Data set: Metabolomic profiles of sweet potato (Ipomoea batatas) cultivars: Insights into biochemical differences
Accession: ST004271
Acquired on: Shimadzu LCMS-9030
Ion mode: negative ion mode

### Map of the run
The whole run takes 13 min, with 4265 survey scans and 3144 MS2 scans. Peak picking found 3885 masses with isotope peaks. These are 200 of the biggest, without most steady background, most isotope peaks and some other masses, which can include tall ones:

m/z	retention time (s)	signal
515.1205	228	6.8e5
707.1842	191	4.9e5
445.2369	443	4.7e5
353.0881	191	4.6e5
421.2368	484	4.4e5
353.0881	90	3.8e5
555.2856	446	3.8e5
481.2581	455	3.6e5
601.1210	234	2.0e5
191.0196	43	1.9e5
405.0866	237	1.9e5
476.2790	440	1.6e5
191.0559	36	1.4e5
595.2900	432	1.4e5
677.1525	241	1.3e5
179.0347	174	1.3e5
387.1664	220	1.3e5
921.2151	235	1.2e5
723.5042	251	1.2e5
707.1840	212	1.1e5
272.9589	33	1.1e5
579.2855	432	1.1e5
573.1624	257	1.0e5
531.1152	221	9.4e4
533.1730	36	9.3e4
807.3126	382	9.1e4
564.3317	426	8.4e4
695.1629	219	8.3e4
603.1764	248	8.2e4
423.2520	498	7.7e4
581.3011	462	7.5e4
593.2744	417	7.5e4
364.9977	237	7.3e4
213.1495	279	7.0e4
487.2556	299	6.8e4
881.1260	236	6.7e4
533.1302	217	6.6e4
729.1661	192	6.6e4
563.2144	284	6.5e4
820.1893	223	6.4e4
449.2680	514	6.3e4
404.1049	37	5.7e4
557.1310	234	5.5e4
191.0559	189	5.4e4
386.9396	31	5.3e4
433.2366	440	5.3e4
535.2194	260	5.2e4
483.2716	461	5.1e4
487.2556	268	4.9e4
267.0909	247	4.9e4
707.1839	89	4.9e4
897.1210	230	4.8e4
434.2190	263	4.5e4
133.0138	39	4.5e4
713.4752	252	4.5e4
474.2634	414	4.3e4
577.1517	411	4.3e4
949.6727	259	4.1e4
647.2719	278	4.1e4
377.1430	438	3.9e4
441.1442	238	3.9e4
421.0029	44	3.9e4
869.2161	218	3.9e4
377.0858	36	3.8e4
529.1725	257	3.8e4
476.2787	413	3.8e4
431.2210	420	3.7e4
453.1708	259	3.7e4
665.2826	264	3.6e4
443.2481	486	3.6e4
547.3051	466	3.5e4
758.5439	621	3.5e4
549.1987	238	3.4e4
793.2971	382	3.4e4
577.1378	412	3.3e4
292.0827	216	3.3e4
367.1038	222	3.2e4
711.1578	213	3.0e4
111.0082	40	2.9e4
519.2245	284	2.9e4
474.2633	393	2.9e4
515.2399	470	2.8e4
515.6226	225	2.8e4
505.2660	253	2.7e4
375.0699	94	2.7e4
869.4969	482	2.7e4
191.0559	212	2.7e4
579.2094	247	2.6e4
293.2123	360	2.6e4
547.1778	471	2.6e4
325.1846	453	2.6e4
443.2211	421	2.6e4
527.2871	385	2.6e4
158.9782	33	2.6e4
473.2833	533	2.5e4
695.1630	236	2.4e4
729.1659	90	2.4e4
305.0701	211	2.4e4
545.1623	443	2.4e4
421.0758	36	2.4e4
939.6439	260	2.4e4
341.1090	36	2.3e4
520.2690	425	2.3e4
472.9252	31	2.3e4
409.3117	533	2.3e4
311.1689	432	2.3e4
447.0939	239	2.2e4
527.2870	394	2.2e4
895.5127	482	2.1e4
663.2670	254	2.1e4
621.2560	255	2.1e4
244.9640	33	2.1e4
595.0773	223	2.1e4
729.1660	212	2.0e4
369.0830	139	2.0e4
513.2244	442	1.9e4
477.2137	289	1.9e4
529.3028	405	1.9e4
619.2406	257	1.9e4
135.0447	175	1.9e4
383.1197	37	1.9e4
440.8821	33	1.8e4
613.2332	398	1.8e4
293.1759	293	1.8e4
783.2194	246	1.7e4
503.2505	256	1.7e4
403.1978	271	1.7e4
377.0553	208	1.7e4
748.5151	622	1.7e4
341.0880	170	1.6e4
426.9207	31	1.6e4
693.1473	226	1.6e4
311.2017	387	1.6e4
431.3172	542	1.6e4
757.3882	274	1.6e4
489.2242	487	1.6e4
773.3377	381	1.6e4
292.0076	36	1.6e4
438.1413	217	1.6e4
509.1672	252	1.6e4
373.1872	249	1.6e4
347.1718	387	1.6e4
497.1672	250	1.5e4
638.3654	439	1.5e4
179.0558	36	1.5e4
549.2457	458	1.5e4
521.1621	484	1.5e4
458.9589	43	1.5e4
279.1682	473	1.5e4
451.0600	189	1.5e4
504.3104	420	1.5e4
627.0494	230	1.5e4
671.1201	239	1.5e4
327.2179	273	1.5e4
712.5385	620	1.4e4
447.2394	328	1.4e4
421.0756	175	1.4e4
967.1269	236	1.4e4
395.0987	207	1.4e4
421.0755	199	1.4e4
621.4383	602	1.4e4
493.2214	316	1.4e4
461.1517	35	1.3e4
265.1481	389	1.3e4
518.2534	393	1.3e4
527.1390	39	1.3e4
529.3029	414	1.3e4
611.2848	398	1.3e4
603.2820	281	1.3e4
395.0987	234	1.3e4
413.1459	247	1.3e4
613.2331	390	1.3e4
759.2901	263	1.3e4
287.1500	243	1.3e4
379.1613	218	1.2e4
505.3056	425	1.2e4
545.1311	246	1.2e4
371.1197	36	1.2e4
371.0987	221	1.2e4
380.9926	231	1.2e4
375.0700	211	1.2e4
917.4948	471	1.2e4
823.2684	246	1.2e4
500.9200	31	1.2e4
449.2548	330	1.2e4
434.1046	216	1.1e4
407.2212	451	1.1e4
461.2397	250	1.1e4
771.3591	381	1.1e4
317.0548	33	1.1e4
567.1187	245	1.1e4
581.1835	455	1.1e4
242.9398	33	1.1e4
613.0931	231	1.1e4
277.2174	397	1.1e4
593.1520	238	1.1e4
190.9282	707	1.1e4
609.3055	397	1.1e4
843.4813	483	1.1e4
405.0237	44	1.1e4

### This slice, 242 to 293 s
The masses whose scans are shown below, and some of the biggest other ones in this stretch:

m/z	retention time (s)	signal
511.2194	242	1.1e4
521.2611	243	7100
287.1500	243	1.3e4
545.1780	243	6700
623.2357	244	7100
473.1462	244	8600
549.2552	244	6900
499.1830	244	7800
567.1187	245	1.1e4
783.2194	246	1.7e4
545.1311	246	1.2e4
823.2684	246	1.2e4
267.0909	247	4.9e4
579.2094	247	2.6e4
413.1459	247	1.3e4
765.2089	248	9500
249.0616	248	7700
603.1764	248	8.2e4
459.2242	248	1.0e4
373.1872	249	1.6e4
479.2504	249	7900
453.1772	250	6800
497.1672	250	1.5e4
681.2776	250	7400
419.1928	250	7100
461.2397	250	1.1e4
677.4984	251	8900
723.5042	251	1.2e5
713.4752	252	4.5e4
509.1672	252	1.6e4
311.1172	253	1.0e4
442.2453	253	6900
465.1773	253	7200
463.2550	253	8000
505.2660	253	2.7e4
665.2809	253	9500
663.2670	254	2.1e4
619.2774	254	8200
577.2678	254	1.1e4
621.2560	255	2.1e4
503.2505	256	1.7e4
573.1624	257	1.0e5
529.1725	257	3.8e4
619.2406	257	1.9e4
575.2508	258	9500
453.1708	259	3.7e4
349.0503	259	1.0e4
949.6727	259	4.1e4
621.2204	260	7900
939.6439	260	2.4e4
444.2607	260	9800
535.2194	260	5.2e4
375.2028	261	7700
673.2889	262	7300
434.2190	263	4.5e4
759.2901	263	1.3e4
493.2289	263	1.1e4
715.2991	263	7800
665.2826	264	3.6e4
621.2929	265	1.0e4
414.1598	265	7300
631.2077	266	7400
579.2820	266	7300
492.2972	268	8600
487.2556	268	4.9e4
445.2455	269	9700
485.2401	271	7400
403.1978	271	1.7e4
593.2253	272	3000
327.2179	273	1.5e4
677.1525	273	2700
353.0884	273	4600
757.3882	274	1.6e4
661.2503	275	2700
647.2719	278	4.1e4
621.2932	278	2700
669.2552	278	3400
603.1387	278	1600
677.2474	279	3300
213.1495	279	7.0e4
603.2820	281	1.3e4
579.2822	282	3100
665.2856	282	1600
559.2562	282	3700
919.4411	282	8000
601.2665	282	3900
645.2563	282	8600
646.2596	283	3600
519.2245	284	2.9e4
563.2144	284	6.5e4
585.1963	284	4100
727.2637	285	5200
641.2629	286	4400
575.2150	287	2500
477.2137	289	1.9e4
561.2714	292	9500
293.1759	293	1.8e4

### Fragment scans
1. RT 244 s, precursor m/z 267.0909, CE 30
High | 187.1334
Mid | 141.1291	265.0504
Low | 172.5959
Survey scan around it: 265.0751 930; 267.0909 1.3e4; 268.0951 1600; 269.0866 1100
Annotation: Ion formula probably C10H19O6S-. A better scan would help confirm this.
Fragment ions:
- 187.1334 = C10H19O3- (loss of SO3)
- 141.1291 = C9H17O-

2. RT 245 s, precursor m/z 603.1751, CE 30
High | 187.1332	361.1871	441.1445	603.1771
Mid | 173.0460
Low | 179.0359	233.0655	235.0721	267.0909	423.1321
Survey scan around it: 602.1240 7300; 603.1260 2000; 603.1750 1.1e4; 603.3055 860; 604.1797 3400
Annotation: Ion C26H35O14S-, likely [M-H]- of C26H36O14S; structure open.
Fragment ions:
- 603.1771 = C26H35O14S- (precursor)
- 441.1445 = C17H29O11S-
- 423.1321 = C17H27O10S-
- 361.1871 = C17H29O8-
- 267.0909 = C10H19O6S-
- 233.0655 = C9H13O7-
- 187.1332 = C10H19O3-
- 173.0460 = C7H9O5-

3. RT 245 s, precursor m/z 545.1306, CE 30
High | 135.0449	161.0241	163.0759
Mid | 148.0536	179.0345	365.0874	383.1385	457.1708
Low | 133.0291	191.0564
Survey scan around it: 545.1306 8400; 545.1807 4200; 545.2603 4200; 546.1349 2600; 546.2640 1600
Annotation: Ion formula C26H25O13-; adduct and structure open.
Fragment ions:
- 365.0874 = C17H17O9-
- 191.0564 = C7H11O6-
- 179.0345 = C9H7O4-
- 163.0759 = C10H11O2-
- 161.0241 = C9H5O3-
- 148.0536 = C9H8O2-•
- 135.0449 = C8H7O2-
- 133.0291 = C8H5O2-

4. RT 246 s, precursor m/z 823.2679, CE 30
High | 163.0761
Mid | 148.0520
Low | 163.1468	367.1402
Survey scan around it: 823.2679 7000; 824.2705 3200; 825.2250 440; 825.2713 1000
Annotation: Ion formula probably C38H47O20-.
Fragment ions:
- 367.1402 = C18H23O8-
- 163.0761 = C10H11O2-
- 148.0520 = C9H8O2-•

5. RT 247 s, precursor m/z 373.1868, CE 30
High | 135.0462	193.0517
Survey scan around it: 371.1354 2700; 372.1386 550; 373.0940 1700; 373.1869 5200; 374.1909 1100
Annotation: Ion formula C18H29O8-; adduct and structure open. This ion alone may not settle the call.

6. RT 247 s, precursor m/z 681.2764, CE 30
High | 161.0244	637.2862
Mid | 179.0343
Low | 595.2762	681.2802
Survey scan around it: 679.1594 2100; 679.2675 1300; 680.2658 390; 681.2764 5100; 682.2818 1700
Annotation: Ion C33H45O15-, likely [M-H]- of C33H46O15; structure open.
Fragment ions:
- 681.2802 = C33H45O15- (precursor)
- 637.2862 = C32H45O13- (loss of CO2)
- 179.0343 = C9H7O4-
- 161.0244 = C9H5O3-

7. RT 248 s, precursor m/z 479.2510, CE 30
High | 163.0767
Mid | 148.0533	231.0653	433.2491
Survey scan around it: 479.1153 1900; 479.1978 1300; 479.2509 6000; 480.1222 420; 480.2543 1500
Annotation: Ion formula C22H39O11-; adduct and structure open. Likely class: Prenol lipids. A better scan would help confirm this.
Fragment ions:
- 231.0653 = C13H11O4-
- 163.0767 = C10H11O2-
- 148.0533 = C9H8O2-•

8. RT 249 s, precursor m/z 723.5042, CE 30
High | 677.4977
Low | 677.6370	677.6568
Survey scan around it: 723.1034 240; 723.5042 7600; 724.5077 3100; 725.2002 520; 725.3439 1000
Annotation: Losses from the precursor: CH2O2 to 677.4977. Tentative formulas, best first: C41H71O10- 0.62.

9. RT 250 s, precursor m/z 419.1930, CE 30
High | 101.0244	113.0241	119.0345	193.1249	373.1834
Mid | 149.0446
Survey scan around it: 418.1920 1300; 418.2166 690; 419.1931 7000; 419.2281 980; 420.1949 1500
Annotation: Ion formula C19H31O10-; adduct and structure open.
Fragment ions:
- 149.0446 = C5H9O5-
- 119.0345 = C4H7O4-
- 113.0241 = C5H5O3-
- 101.0244 = C4H5O3-

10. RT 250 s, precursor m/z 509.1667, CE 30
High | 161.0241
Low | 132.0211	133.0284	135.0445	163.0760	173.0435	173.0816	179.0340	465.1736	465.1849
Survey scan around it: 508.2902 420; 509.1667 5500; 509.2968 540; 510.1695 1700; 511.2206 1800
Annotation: Ion C24H29O12-, likely [M-H]- of C24H30O12; structure open.
Fragment ions:
- 179.0340 = C9H7O4-
- 163.0760 = C10H11O2-
- 161.0241 = C9H5O3-
- 135.0445 = C8H7O2-
- 133.0284 = C8H5O2-

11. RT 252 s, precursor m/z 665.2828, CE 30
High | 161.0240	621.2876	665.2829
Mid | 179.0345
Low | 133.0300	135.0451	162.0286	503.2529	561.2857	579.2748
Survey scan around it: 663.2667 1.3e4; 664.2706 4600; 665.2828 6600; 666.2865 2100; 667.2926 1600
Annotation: Ion formula C33H45O14-; adduct and structure open.
Fragment ions:
- 665.2829 = C33H45O14- (precursor)
- 179.0345 = C9H7O4-
- 161.0240 = C9H5O3-
- 135.0451 = C8H7O2-
- 133.0300 = C8H5O2-

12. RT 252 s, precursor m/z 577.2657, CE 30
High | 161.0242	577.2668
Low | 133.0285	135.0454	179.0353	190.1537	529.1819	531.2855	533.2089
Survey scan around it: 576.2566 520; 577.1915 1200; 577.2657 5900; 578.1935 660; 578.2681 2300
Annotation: Ion C30H41O11-, likely [M-H]- of C30H42O11; structure open.
Fragment ions:
- 577.2668 = C30H41O11- (precursor)
- 179.0353 = C9H7O4-
- 161.0242 = C9H5O3-
- 135.0454 = C8H7O2-
- 133.0285 = C8H5O2-

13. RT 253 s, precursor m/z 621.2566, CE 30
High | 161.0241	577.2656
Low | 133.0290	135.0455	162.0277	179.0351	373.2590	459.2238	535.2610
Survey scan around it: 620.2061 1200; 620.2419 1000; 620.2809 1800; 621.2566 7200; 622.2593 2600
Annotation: Ion formula C31H41O13-; adduct and structure open.
Fragment ions:
- 577.2656 = C30H41O11- (loss of CO2)
- 179.0351 = C9H7O4-
- 161.0241 = C9H5O3-
- 133.0290 = C8H5O2-

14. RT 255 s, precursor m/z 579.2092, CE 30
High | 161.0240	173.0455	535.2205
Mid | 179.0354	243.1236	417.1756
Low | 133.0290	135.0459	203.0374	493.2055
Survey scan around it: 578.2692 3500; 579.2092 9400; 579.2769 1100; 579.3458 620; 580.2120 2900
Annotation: Ion formula C28H35O13-; adduct and structure open.
Fragment ions:
- 493.2055 = C25H33O10- (loss of C3H2O3)
- 417.1756 = C19H29O10-
- 243.1236 = C12H19O5-
- 179.0354 = C9H7O4-
- 173.0455 = C7H9O5-
- 161.0240 = C9H5O3-
- 135.0459 = C8H7O2-
- 133.0290 = C8H5O2-

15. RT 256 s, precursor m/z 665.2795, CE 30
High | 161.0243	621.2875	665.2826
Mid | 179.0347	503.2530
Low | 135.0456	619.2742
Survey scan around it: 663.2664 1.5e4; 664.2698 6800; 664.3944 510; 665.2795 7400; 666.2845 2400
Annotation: Ion formula C33H45O14-; adduct and structure open.
Fragment ions:
- 665.2826 = C33H45O14- (precursor)
- 619.2742 = C32H43O12- (loss of CH2O2)
- 179.0347 = C9H7O4-
- 161.0243 = C9H5O3-
- 135.0456 = C8H7O2-

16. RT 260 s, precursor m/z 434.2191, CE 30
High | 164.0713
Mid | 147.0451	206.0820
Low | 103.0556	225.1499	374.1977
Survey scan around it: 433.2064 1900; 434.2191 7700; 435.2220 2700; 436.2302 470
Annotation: Ion C23H32NO7-, likely [M-H]- of C23H33NO7; structure open.
Fragment ions:
- 374.1977 = C21H28NO5- (loss of C2H4O2)
- 225.1499 = C13H21O3-
- 206.0820 = C11H12NO3-
- 164.0713 = C9H10NO2-
- 147.0451 = C9H7O2-

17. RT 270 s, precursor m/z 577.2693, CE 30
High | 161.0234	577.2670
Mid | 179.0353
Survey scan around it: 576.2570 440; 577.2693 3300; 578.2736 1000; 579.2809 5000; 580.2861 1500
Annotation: This mass peaks at the same time as that of scan 13, which has this ion among its fragments, so it may be a piece formed before the scan. Going by this scan only: Ion C30H41O11-, likely [M-H]- of C30H42O11; structure open.
Fragment ions:
- 577.2670 = C30H41O11- (precursor)
- 179.0353 = C9H7O4-
- 161.0234 = C9H5O3-

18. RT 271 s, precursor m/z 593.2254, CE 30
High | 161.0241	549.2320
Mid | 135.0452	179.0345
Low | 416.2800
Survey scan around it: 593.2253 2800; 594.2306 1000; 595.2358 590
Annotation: Tentative formulas, best first: C29H37O13- 0.87. If right, neutral C29H38O13, [M-H]-. Under C29H37O13-: assigned ions: 549.2320 C28H37O11-, 179.0345 C9H7O4-, 161.0241 C9H5O3-, 135.0452 C8H7O2-.

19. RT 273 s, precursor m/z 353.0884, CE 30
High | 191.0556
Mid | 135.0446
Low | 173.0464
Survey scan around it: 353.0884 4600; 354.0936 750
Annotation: Chlorogenic Acid, O=C(C=Cc1ccc(O)c(O)c1)OC1CC(O)(C(=O)O)CC(O)C1O or a close isomer (C16H18O9, [M-H]-).
Fragment ions:
- 191.0556 = C7H11O6-
- 135.0446 = C8H7O2-
Ranked candidates for C16H18O9 [M-H]-:
- 44% Chlorogenic Acid, O=C(C=Cc1ccc(O)c(O)c1)OC1CC(O)(C(=O)O)CC(O)C1O
- 56% not listed

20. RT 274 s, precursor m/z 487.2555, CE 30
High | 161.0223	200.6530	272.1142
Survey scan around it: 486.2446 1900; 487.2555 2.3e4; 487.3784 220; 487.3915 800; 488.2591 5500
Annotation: Ion formula probably C24H39O10-. This ion alone may not settle the call. Some main peaks are unassigned, so the spectrum may be mixed.

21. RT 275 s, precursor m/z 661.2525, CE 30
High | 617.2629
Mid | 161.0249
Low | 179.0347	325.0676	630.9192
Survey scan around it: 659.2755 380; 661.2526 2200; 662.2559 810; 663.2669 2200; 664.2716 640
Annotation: Ion formula probably C33H41O14-. A better scan would help confirm this.

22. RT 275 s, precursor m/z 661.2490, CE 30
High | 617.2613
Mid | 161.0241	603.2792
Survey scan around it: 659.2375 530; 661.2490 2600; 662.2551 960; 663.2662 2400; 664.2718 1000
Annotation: Ion formula probably C33H41O14-.
Fragment ions:
- 617.2613 = C32H41O12- (loss of CO2)
- 161.0241 = C9H5O3-

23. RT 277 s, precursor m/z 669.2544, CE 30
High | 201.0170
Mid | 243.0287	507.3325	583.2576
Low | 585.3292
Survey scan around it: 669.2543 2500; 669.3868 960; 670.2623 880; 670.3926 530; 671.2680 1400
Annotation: Ion formula probably C33H42NaO13-. This ion alone may not settle the call.
Fragment ions:
- 243.0287 = C13H7O5-
- 201.0170 = C9H6NaO4-

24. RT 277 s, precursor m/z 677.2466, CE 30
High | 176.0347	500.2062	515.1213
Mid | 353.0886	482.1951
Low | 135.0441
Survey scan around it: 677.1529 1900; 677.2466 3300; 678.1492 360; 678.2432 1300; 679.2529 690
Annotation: Tentative formulas, best first: C34H37N4O11- 0.10.

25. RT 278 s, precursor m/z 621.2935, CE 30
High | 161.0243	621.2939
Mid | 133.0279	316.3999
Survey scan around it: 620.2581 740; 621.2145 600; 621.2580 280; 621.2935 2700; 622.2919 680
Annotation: Ion C32H45O12-, likely [M-H]- of C32H46O12; structure open. A better scan would help confirm this.
Fragment ions:
- 621.2939 = C32H45O12- (precursor)
- 161.0243 = C9H5O3-

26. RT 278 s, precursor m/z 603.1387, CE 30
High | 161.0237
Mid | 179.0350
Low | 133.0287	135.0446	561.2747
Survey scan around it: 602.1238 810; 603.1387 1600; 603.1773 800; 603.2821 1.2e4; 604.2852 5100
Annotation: Ion formula C28H27O15-; adduct and structure open.
Fragment ions:
- 179.0350 = C9H7O4-
- 161.0237 = C9H5O3-
- 135.0446 = C8H7O2-
- 133.0287 = C8H5O2-

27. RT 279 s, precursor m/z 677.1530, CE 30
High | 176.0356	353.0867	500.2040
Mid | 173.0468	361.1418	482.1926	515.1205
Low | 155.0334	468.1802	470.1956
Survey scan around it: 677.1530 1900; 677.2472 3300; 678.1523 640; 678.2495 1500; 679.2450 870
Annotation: Ion formula C34H29O15-; adduct and structure open. A better scan would help confirm this. Some main peaks are unassigned, so the spectrum may be mixed. The spectrum may be mixed.

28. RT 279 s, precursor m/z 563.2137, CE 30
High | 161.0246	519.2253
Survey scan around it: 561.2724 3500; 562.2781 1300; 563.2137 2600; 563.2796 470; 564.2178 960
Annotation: Ion formula C28H35O12-; adduct and structure open.
Fragment ions:
- 161.0246 = C9H5O3-

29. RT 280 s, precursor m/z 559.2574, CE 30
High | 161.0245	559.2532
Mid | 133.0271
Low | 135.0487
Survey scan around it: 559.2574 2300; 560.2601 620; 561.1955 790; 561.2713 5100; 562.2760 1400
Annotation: Ion formula probably C30H39O10-. A better scan would help confirm this.
Fragment ions:
- 559.2532 = C30H39O10- (precursor)
- 161.0245 = C9H5O3-

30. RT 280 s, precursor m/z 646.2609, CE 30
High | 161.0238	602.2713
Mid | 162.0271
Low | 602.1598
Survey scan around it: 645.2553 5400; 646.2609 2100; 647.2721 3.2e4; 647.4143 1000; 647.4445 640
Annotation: Ion formula probably C33H41O13-. The selected precursor is its M+1 isotope peak.

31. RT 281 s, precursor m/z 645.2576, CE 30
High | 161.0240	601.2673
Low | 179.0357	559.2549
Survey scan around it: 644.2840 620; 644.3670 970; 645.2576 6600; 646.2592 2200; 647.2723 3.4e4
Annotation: Ion formula probably C33H41O13-.

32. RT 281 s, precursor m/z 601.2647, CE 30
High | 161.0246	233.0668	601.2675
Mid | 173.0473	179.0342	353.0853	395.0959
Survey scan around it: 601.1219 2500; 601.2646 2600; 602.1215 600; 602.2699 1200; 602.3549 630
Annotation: Ion formula probably C32H41O11-. This ion alone may not settle the call.
Fragment ions:
- 601.2675 = C32H41O11- (precursor)
- 395.0959 = C18H19O10-
- 233.0668 = C9H13O7-
- 179.0342 = C9H7O4-
- 161.0246 = C9H5O3-

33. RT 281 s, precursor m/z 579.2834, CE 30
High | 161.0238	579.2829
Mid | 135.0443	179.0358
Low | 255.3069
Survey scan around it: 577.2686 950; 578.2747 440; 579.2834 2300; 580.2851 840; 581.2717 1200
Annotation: Tentatively CC(C)C1(O)CCC2(C)C(OC3OC(COC(=O)C=Cc4ccc(O)c(O)c4)C(O)C(O)C3O)CCC(C)(O)C2C1 or a related isomer (C30H44O11, [M-H]-). Likely class: Prenol lipids.
Fragment ions:
- 579.2829 = C30H43O11- (precursor)
- 161.0238 = C9H5O3-
- 135.0443 = C8H7O2-
Ranked candidates for C30H44O11 [M-H]-:
- 32% CC(C)C1(O)CCC2(C)C(OC3OC(COC(=O)C=Cc4ccc(O)c(O)c4)C(O)C(O)C3O)CCC(C)(O)C2C1
- 4% CC(C)C1CCC2(C)C(O)CCC(C)(O)C2C1OC1OC(COC(=O)C=Cc2ccc(O)c(O)c2)C(O)C(O)C1O (in silico)
- 64% not listed

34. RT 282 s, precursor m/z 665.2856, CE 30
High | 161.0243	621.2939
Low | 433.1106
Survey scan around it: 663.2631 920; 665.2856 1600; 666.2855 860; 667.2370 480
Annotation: Ion formula C33H45O14-; adduct and structure open. A better scan would help confirm this.

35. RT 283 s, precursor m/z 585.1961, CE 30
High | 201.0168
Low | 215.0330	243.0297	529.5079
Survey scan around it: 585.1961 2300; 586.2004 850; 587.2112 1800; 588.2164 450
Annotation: Ion formula probably C28H34NaO12-. This ion alone may not settle the call.
Fragment ions:
- 243.0297 = C13H7O5-
- 215.0330 = C10H8NaO4-
- 201.0168 = C9H6NaO4-

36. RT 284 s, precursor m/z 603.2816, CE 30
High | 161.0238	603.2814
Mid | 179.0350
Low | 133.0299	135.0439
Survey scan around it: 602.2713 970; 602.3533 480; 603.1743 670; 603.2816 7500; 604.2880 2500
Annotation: Ion formula probably C32H43O11-.
Fragment ions:
- 603.2814 = C32H43O11- (precursor)
- 179.0350 = C9H7O4-
- 161.0238 = C9H5O3-

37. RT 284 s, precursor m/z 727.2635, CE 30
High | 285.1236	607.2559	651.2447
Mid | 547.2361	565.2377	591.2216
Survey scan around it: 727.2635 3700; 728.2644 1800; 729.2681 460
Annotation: Tentative formulas, best first: C38H39N4O11- 0.12.

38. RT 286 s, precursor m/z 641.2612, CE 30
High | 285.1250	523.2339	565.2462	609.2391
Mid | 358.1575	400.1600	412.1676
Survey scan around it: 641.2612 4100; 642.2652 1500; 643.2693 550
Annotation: Ion C35H37N4O8-, likely [M-H]- of C35H38N4O8; structure open.
Fragment ions:
- 400.1600 = C16H24N4O8-•
- 358.1575 = C24H22O3-•
- 285.1250 = C16H17N2O3-

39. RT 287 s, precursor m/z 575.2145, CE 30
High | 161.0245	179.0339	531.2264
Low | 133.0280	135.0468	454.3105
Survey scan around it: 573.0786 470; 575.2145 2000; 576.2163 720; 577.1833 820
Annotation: Ion formula probably C29H35O12-. This ion alone may not settle the call.
Fragment ions:
- 179.0339 = C9H7O4-
- 161.0245 = C9H5O3-

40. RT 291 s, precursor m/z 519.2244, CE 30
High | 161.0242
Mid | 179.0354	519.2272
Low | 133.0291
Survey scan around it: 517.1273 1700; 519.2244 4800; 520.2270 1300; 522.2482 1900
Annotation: Ion formula probably C27H35O10-.
Fragment ions:
- 519.2272 = C27H35O10- (precursor)
- 179.0354 = C9H7O4-
- 161.0242 = C9H5O3-
- 133.0291 = C8H5O2-

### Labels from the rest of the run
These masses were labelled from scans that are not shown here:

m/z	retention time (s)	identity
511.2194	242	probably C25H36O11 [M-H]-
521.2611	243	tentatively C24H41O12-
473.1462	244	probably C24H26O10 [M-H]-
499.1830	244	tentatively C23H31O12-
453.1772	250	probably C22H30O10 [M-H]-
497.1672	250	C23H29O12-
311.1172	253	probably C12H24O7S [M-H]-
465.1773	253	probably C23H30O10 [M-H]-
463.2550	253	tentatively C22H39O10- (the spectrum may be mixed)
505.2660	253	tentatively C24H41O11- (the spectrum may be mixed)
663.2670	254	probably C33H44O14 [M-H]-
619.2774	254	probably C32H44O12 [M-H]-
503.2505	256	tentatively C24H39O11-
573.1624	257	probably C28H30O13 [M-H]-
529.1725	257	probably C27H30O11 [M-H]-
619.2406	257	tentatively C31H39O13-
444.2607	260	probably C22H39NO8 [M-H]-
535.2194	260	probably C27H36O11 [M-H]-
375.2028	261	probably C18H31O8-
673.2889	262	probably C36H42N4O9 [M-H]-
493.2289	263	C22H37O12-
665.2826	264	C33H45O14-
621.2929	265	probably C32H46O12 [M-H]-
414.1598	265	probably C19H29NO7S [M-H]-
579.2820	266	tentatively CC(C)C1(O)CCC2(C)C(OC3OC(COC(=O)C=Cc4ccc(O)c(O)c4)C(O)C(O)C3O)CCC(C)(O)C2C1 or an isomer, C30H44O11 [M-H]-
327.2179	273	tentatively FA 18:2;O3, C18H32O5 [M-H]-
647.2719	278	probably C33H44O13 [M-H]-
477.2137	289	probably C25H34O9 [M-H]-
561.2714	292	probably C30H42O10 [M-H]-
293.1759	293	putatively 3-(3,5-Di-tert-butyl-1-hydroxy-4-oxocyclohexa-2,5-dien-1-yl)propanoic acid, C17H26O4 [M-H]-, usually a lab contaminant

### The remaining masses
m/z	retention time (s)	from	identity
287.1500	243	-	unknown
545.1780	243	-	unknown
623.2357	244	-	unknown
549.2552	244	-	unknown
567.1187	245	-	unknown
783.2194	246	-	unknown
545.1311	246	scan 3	C26H25O13-
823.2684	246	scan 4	tentatively C38H47O20-
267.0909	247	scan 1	tentatively C10H19O6S-
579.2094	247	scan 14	C28H35O13-
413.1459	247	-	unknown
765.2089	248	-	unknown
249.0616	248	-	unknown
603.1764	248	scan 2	probably C26H36O14S [M-H]-
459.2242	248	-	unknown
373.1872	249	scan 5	probably C18H29O8-
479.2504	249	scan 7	probably C22H39O11-
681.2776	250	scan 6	probably C33H46O15 [M-H]-
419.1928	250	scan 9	C19H31O10-
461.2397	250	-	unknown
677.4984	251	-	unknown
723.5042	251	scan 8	unknown
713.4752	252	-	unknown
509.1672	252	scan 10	probably C24H30O12 [M-H]-
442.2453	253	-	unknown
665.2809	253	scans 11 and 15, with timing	probably [M+HCOO]- of the molecule that gives 619.2774 (C32H44O12)
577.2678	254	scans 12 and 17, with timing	C30H41O11-, probably an in-source fragment of the molecule that gives 621.2560 (C31H41O13-)
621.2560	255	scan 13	C31H41O13-
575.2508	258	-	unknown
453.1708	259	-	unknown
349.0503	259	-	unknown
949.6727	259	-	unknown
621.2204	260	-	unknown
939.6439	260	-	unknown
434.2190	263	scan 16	probably C23H33NO7 [M-H]-
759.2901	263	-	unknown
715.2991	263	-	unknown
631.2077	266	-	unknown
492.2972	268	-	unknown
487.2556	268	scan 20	tentatively C24H39O10- (the spectrum may be mixed)
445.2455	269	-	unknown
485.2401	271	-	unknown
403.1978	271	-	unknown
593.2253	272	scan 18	unknown
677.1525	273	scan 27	probably C34H29O15- (the spectrum may be mixed)
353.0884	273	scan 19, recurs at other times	Chlorogenic Acid or an isomer, C16H18O9 [M-H]- (perhaps background, or a peak's tail)
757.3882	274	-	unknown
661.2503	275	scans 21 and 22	tentatively C33H41O14-
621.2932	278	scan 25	probably C32H46O12 [M-H]-
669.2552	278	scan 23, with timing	probably [M+Na-2H]- of the molecule that gives 647.2719 (C33H44O13)
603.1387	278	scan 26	C28H27O15-
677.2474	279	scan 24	unknown
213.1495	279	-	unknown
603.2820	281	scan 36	tentatively C32H43O11-
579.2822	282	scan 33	tentatively CC(C)C1(O)CCC2(C)C(OC3OC(COC(=O)C=Cc4ccc(O)c(O)c4)C(O)C(O)C3O)CCC(C)(O)C2C1 or an isomer, C30H44O11 [M-H]-
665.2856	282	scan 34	probably C33H45O14-
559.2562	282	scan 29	tentatively C30H39O10-
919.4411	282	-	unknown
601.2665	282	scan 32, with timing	tentatively C32H41O11-, though it may just be [M+Na-2H]- of the molecule that gives 579.2822 (C30H44O11)
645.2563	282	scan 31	tentatively C33H41O13-
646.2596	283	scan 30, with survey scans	probably an isotope peak of 645.2563
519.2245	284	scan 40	tentatively C27H35O10-
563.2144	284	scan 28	C28H35O12-
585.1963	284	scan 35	tentatively C28H34NaO12-
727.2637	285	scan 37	unknown
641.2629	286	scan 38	probably C35H38N4O8 [M-H]-
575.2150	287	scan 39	tentatively C29H35O12-

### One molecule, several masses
- At 254 s, 2 masses probably come from one molecule, C32H44O12: 619.2774 [M-H]- and 665.2809 [M+HCOO]-.
- At 278 s, 2 masses probably come from one molecule, C33H44O13: 647.2719 [M-H]- and 669.2552 [M+Na-2H]-.